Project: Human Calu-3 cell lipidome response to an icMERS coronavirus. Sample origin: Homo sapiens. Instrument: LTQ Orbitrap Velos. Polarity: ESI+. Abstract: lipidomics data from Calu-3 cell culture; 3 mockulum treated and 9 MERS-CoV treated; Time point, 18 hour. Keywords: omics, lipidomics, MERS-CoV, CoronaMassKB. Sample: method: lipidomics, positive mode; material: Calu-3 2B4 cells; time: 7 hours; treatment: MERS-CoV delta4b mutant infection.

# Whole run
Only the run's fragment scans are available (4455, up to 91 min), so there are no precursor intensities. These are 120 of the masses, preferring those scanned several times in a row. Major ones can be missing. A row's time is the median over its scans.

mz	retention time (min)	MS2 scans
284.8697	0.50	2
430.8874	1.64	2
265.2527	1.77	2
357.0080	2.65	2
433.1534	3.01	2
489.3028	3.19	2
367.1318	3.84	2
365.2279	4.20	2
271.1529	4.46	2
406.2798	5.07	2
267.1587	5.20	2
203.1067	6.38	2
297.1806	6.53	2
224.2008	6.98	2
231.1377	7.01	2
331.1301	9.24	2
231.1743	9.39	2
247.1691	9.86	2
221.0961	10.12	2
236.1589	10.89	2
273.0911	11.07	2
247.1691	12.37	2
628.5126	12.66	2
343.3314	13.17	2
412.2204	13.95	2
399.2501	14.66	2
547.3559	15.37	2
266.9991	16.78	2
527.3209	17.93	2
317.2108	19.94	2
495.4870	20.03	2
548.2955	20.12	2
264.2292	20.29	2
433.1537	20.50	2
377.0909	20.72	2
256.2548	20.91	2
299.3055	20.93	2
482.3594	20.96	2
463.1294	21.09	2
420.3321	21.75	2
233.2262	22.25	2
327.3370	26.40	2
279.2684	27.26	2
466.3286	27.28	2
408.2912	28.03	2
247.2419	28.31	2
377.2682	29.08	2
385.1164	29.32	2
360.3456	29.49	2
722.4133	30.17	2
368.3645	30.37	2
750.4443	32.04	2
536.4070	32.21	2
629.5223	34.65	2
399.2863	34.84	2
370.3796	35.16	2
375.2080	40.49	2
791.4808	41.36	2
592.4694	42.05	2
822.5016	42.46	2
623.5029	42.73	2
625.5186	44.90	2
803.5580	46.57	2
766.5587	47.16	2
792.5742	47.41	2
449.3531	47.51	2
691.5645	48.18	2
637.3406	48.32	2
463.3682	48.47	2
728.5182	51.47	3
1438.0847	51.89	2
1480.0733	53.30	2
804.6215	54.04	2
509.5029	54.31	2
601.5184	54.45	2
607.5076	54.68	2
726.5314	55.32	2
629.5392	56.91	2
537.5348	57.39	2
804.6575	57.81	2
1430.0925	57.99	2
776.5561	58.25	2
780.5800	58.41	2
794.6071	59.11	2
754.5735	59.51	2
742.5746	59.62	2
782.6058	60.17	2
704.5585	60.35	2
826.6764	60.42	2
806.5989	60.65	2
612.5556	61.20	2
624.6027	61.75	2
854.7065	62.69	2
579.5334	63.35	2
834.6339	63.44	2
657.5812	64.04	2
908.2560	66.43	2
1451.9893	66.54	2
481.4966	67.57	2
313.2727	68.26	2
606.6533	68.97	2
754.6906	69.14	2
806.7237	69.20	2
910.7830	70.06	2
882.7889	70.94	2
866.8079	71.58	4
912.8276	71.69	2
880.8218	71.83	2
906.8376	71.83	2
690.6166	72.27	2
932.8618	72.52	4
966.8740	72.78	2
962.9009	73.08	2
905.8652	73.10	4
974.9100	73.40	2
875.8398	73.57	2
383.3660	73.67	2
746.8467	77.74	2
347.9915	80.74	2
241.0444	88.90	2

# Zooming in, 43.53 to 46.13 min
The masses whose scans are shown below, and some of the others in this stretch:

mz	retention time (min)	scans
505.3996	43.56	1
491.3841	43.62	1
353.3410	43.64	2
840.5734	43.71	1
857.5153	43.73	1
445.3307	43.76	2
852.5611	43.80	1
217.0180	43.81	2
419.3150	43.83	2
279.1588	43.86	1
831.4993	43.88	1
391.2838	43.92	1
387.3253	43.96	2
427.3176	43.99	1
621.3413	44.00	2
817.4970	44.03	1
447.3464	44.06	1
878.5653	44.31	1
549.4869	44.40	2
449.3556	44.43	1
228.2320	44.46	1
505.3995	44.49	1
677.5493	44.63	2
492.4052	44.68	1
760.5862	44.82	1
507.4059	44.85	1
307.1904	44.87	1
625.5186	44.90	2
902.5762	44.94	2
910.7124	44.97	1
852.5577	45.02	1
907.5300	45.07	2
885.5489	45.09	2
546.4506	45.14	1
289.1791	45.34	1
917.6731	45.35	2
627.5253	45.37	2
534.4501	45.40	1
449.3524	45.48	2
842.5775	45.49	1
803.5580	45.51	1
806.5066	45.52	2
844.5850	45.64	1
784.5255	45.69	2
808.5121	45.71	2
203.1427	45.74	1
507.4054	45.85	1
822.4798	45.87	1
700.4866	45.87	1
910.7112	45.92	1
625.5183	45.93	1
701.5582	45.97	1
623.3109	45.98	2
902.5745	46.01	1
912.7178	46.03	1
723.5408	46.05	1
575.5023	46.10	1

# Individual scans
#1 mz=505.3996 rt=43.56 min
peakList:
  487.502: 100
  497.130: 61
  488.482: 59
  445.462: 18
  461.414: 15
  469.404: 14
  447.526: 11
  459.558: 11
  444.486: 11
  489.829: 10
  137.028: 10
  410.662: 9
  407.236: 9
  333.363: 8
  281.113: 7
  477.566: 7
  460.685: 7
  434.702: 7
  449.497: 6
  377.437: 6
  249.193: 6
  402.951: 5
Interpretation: Ion formula probably C30H53N2O4+. A better scan would help confirm this. Much of the strong signal is not assigned to this ion.

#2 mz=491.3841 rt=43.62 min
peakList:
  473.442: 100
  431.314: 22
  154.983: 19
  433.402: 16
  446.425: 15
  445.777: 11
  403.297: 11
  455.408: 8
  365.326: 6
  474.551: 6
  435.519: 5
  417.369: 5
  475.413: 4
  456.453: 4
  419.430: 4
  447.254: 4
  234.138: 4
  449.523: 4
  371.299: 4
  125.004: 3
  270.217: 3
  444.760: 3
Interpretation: Ion formula probably C29H51N2O4+. A better scan would help confirm this. Much of the strong signal is not assigned to this ion.

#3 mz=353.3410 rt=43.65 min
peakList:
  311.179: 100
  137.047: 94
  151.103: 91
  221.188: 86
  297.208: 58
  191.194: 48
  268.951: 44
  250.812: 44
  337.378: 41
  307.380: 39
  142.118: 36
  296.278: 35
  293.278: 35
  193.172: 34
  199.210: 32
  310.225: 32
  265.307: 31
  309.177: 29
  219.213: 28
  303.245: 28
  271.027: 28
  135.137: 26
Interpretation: Composition C23H45O2+; not identified further. A better scan would help confirm this.

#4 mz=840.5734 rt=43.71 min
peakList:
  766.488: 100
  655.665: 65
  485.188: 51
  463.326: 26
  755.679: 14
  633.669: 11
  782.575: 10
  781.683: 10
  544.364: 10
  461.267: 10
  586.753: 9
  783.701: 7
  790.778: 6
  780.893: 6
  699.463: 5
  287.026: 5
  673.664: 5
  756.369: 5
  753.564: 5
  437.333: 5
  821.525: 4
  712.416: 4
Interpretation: Ion formula probably C46H83NO10P+. A better scan would help confirm this. Much of the strong signal is not assigned to this ion.

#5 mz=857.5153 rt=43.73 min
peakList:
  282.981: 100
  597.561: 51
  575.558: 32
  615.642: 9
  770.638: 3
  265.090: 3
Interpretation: Ion formula probably C43H79NaO13P+. A better scan would help confirm this.

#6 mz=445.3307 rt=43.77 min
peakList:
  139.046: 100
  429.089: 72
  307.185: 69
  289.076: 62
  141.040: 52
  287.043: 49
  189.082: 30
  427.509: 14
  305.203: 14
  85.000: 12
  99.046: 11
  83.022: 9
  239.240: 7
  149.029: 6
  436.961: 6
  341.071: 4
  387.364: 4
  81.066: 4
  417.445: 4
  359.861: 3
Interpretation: Ion formula probably C28H45O4+. A better scan would help confirm this. Much of the strong signal is not assigned to this ion.

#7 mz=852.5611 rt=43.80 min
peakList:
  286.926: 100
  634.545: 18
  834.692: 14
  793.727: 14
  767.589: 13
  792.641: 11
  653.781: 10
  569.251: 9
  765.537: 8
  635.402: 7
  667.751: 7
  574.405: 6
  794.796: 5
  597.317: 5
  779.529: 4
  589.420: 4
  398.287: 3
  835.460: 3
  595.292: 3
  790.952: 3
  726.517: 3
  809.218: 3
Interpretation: Ion formula probably C43H83NO13P+. Another ion of the same compound would help confirm this. Much of the strong signal is not assigned to this ion.

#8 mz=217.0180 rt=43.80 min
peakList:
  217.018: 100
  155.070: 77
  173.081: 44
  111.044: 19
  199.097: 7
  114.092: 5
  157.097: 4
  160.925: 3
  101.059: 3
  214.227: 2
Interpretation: Small ions: 111.044 C6H7O2+. No confident formula. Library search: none.

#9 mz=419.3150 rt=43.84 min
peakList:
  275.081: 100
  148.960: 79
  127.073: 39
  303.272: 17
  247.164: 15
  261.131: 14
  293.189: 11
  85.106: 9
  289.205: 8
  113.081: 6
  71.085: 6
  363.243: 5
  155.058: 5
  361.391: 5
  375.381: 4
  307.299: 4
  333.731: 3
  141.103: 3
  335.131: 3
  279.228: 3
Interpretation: Composition C26H43O4+; not identified further. A better scan would help confirm this. Much of the strong signal is not assigned to this ion.

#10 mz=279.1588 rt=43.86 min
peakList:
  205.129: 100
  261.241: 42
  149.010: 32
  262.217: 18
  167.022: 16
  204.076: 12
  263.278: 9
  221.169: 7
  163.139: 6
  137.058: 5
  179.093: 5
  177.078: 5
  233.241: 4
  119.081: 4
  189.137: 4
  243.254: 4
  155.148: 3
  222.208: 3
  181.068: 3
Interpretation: Composition C16H23O4+; not identified further. A better scan would help confirm this. Much of the strong signal is not assigned to this ion.

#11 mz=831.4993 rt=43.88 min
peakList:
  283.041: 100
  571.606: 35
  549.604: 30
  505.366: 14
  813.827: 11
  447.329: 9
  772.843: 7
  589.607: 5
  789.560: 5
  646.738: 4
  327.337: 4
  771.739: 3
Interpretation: Composition C41H77NaO13P+; not identified further. A better scan would help confirm this.

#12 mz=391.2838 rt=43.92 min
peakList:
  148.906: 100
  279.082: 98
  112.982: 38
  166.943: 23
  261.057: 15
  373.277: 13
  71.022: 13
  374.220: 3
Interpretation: Ion formula probably C24H39O4+. A better scan would help confirm this. Much of the strong signal is not assigned to this ion.

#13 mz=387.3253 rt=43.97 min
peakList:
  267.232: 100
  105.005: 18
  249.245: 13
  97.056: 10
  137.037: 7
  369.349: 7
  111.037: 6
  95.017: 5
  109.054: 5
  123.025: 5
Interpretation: Composition C26H43O2+; not identified further. A better scan would help confirm this. Estimated probability 0.97.
Ranked candidates for C26H42O2 [M+H]+: 35% 2-phenylethenyl octadecanoate, CCCCCCCCCCCCCCCCCC(=O)OC=Cc1ccccc1; 12% 1-Phenyl-1,3-eicosanedione, CCCCCCCCCCCCCCCCCC(=O)CC(=O)c1ccccc1; 6% (4-ethenylphenyl) octadecanoate, C=Cc1ccc(OC(=O)CCCCCCCCCCCCCCCCC)cc1; 47% not listed

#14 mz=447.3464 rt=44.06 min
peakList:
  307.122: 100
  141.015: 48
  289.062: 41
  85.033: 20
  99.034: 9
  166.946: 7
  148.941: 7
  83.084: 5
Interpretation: Ion formula probably C28H47O4+. A better scan would help confirm this. Much of the strong signal is not assigned to this ion.

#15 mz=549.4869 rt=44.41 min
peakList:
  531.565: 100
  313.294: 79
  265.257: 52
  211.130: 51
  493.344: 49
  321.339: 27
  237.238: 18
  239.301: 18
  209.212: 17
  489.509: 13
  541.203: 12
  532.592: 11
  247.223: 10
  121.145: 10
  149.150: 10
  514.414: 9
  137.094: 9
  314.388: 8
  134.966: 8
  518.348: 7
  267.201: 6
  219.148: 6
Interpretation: Composition C35H65O4+; not identified further. A better scan would help confirm this.

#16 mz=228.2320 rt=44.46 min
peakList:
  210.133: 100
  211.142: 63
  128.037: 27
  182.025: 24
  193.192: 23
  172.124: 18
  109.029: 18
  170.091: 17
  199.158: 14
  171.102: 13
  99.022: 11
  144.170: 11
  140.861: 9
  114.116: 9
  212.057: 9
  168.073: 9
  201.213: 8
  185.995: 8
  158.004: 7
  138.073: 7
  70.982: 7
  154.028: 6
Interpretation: Ion formula probably C14H30NO+. A better scan would help confirm this. Much of the strong signal is not assigned to this ion.

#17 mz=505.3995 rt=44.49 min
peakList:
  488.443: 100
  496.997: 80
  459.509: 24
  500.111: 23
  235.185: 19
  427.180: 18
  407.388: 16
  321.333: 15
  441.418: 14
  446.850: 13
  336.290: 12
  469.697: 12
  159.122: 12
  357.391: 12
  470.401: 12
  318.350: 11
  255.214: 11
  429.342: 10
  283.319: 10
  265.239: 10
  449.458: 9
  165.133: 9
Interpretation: Ion formula probably C30H53N2O4+. A better scan would help confirm this.

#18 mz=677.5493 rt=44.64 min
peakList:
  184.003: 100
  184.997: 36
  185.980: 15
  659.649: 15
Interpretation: Likely inorganic or metal-containing ion. A better scan would help confirm this. Estimated probability 0.78.

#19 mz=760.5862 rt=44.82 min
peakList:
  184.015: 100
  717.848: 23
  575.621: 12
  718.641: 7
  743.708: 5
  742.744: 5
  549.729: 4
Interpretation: Ion formula probably C42H83NO8P+. A better scan would help confirm this. Estimated probability 0.84.

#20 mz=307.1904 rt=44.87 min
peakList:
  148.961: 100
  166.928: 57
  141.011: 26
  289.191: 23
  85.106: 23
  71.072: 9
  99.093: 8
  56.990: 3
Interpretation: Composition C18H27O4+; not identified further. A better scan would help confirm this. Much of the strong signal is not assigned to this ion.

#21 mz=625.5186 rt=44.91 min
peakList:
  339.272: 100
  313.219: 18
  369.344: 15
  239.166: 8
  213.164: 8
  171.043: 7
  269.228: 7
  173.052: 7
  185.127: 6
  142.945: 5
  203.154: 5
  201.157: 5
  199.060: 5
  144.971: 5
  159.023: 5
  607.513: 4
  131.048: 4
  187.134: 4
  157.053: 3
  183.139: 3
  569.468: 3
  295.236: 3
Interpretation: Composition C41H69O4+; not identified further. A better scan would help confirm this. Much of the strong signal is not assigned to this ion.

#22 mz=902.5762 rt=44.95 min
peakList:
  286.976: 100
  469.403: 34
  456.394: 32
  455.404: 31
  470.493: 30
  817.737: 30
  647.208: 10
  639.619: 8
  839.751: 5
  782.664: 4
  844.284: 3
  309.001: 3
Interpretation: Ion formula probably C47H85NO13P+. Another ion of the same compound would help confirm this.

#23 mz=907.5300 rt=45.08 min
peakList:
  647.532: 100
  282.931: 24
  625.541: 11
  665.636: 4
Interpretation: C47H81NaO13P+; most likely C47H81O13P as [M+Na]+. No structure assigned. Estimated probability 0.91. Class: Glycerophospholipids. A better scan would help confirm this.

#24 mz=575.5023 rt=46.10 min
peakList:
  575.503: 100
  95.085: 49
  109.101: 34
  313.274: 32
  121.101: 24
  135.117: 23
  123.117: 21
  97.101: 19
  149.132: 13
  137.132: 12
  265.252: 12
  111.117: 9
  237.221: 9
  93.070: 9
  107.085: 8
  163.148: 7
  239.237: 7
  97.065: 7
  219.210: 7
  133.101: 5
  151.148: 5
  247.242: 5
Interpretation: Assigned product ions: 313.274 C19H37O3+, 109.101 C8H13+, 95.085 C7H11+. Composition C37H67O4+; not identified further. Estimated probability 0.99.

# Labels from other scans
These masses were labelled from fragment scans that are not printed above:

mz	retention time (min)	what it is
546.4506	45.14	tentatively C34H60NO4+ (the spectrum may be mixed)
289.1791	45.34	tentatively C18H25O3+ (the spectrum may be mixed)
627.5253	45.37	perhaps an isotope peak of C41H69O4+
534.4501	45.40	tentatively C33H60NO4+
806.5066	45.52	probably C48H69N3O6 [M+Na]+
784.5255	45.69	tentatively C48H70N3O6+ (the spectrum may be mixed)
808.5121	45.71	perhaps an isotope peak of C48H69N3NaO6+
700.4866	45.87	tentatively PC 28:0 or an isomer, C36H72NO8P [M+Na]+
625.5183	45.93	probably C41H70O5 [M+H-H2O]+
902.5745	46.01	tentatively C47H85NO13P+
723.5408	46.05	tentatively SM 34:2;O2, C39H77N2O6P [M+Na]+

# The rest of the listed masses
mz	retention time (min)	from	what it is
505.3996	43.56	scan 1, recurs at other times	tentatively C30H53N2O4+ (the spectrum may be mixed) (perhaps background, or a peak's tail)
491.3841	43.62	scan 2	tentatively C29H51N2O4+ (the spectrum may be mixed)
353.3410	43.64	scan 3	probably C23H45O2+
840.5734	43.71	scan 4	tentatively C46H83NO10P+ (the spectrum may be mixed)
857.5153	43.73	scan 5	tentatively C43H79NaO13P+
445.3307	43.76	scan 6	tentatively C28H45O4+ (the spectrum may be mixed)
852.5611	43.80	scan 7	tentatively C43H83NO13P+ (the spectrum may be mixed)
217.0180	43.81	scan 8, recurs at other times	unlabelled (perhaps background, or a peak's tail)
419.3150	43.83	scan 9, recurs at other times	probably C26H43O4+ (the spectrum may be mixed) (perhaps background, or a peak's tail)
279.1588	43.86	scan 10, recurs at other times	probably C16H23O4+ (the spectrum may be mixed) (perhaps background, or a peak's tail)
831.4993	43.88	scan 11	probably C41H77NaO13P+
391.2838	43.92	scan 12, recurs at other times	tentatively C24H39O4+ (the spectrum may be mixed) (perhaps background, or a peak's tail)
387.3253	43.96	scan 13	probably C26H43O2+
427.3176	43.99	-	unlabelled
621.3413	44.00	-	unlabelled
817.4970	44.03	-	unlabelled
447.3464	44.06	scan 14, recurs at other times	tentatively C28H47O4+ (the spectrum may be mixed) (perhaps background, or a peak's tail)
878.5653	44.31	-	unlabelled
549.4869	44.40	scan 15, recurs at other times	probably C35H65O4+ (perhaps background, or a peak's tail)
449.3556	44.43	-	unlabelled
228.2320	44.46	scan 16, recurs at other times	tentatively C14H30NO+ (the spectrum may be mixed) (perhaps background, or a peak's tail)
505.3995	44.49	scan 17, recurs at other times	tentatively C30H53N2O4+ (perhaps background, or a peak's tail)
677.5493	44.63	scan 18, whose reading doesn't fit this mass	unlabelled
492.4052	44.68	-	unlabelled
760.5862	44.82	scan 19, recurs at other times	tentatively C42H83NO8P+ (perhaps background, or a peak's tail)
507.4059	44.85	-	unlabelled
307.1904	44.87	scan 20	probably C18H27O4+ (the spectrum may be mixed)
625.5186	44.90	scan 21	probably C41H69O4+ (the spectrum may be mixed)
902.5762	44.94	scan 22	tentatively C47H85NO13P+
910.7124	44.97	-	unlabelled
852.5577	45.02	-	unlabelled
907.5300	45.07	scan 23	probably C47H81O13P [M+Na]+
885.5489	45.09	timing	probably [M+H]+ of the molecule that gives 907.5300 (C47H81O13P)
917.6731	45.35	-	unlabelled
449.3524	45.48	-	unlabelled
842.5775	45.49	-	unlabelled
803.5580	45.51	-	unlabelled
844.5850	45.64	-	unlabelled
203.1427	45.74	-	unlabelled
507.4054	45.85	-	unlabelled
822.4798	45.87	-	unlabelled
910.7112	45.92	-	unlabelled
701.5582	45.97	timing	probably [M+H]+ of the molecule that gives 723.5408 (tentatively SM 34:2;O2)
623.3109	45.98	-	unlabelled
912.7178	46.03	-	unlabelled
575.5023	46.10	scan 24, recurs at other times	C37H67O4+ (perhaps background, or a peak's tail)

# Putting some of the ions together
- At 45.07 min, 2 masses probably come from one molecule, C47H81O13P: 907.5300 [M+Na]+ and 885.5489 [M+H]+.
- At 46.05 min, 2 masses probably come from one molecule, tentatively SM 34:2;O2 (C39H77N2O6P): 723.5408 [M+Na]+ and 701.5582 [M+H]+.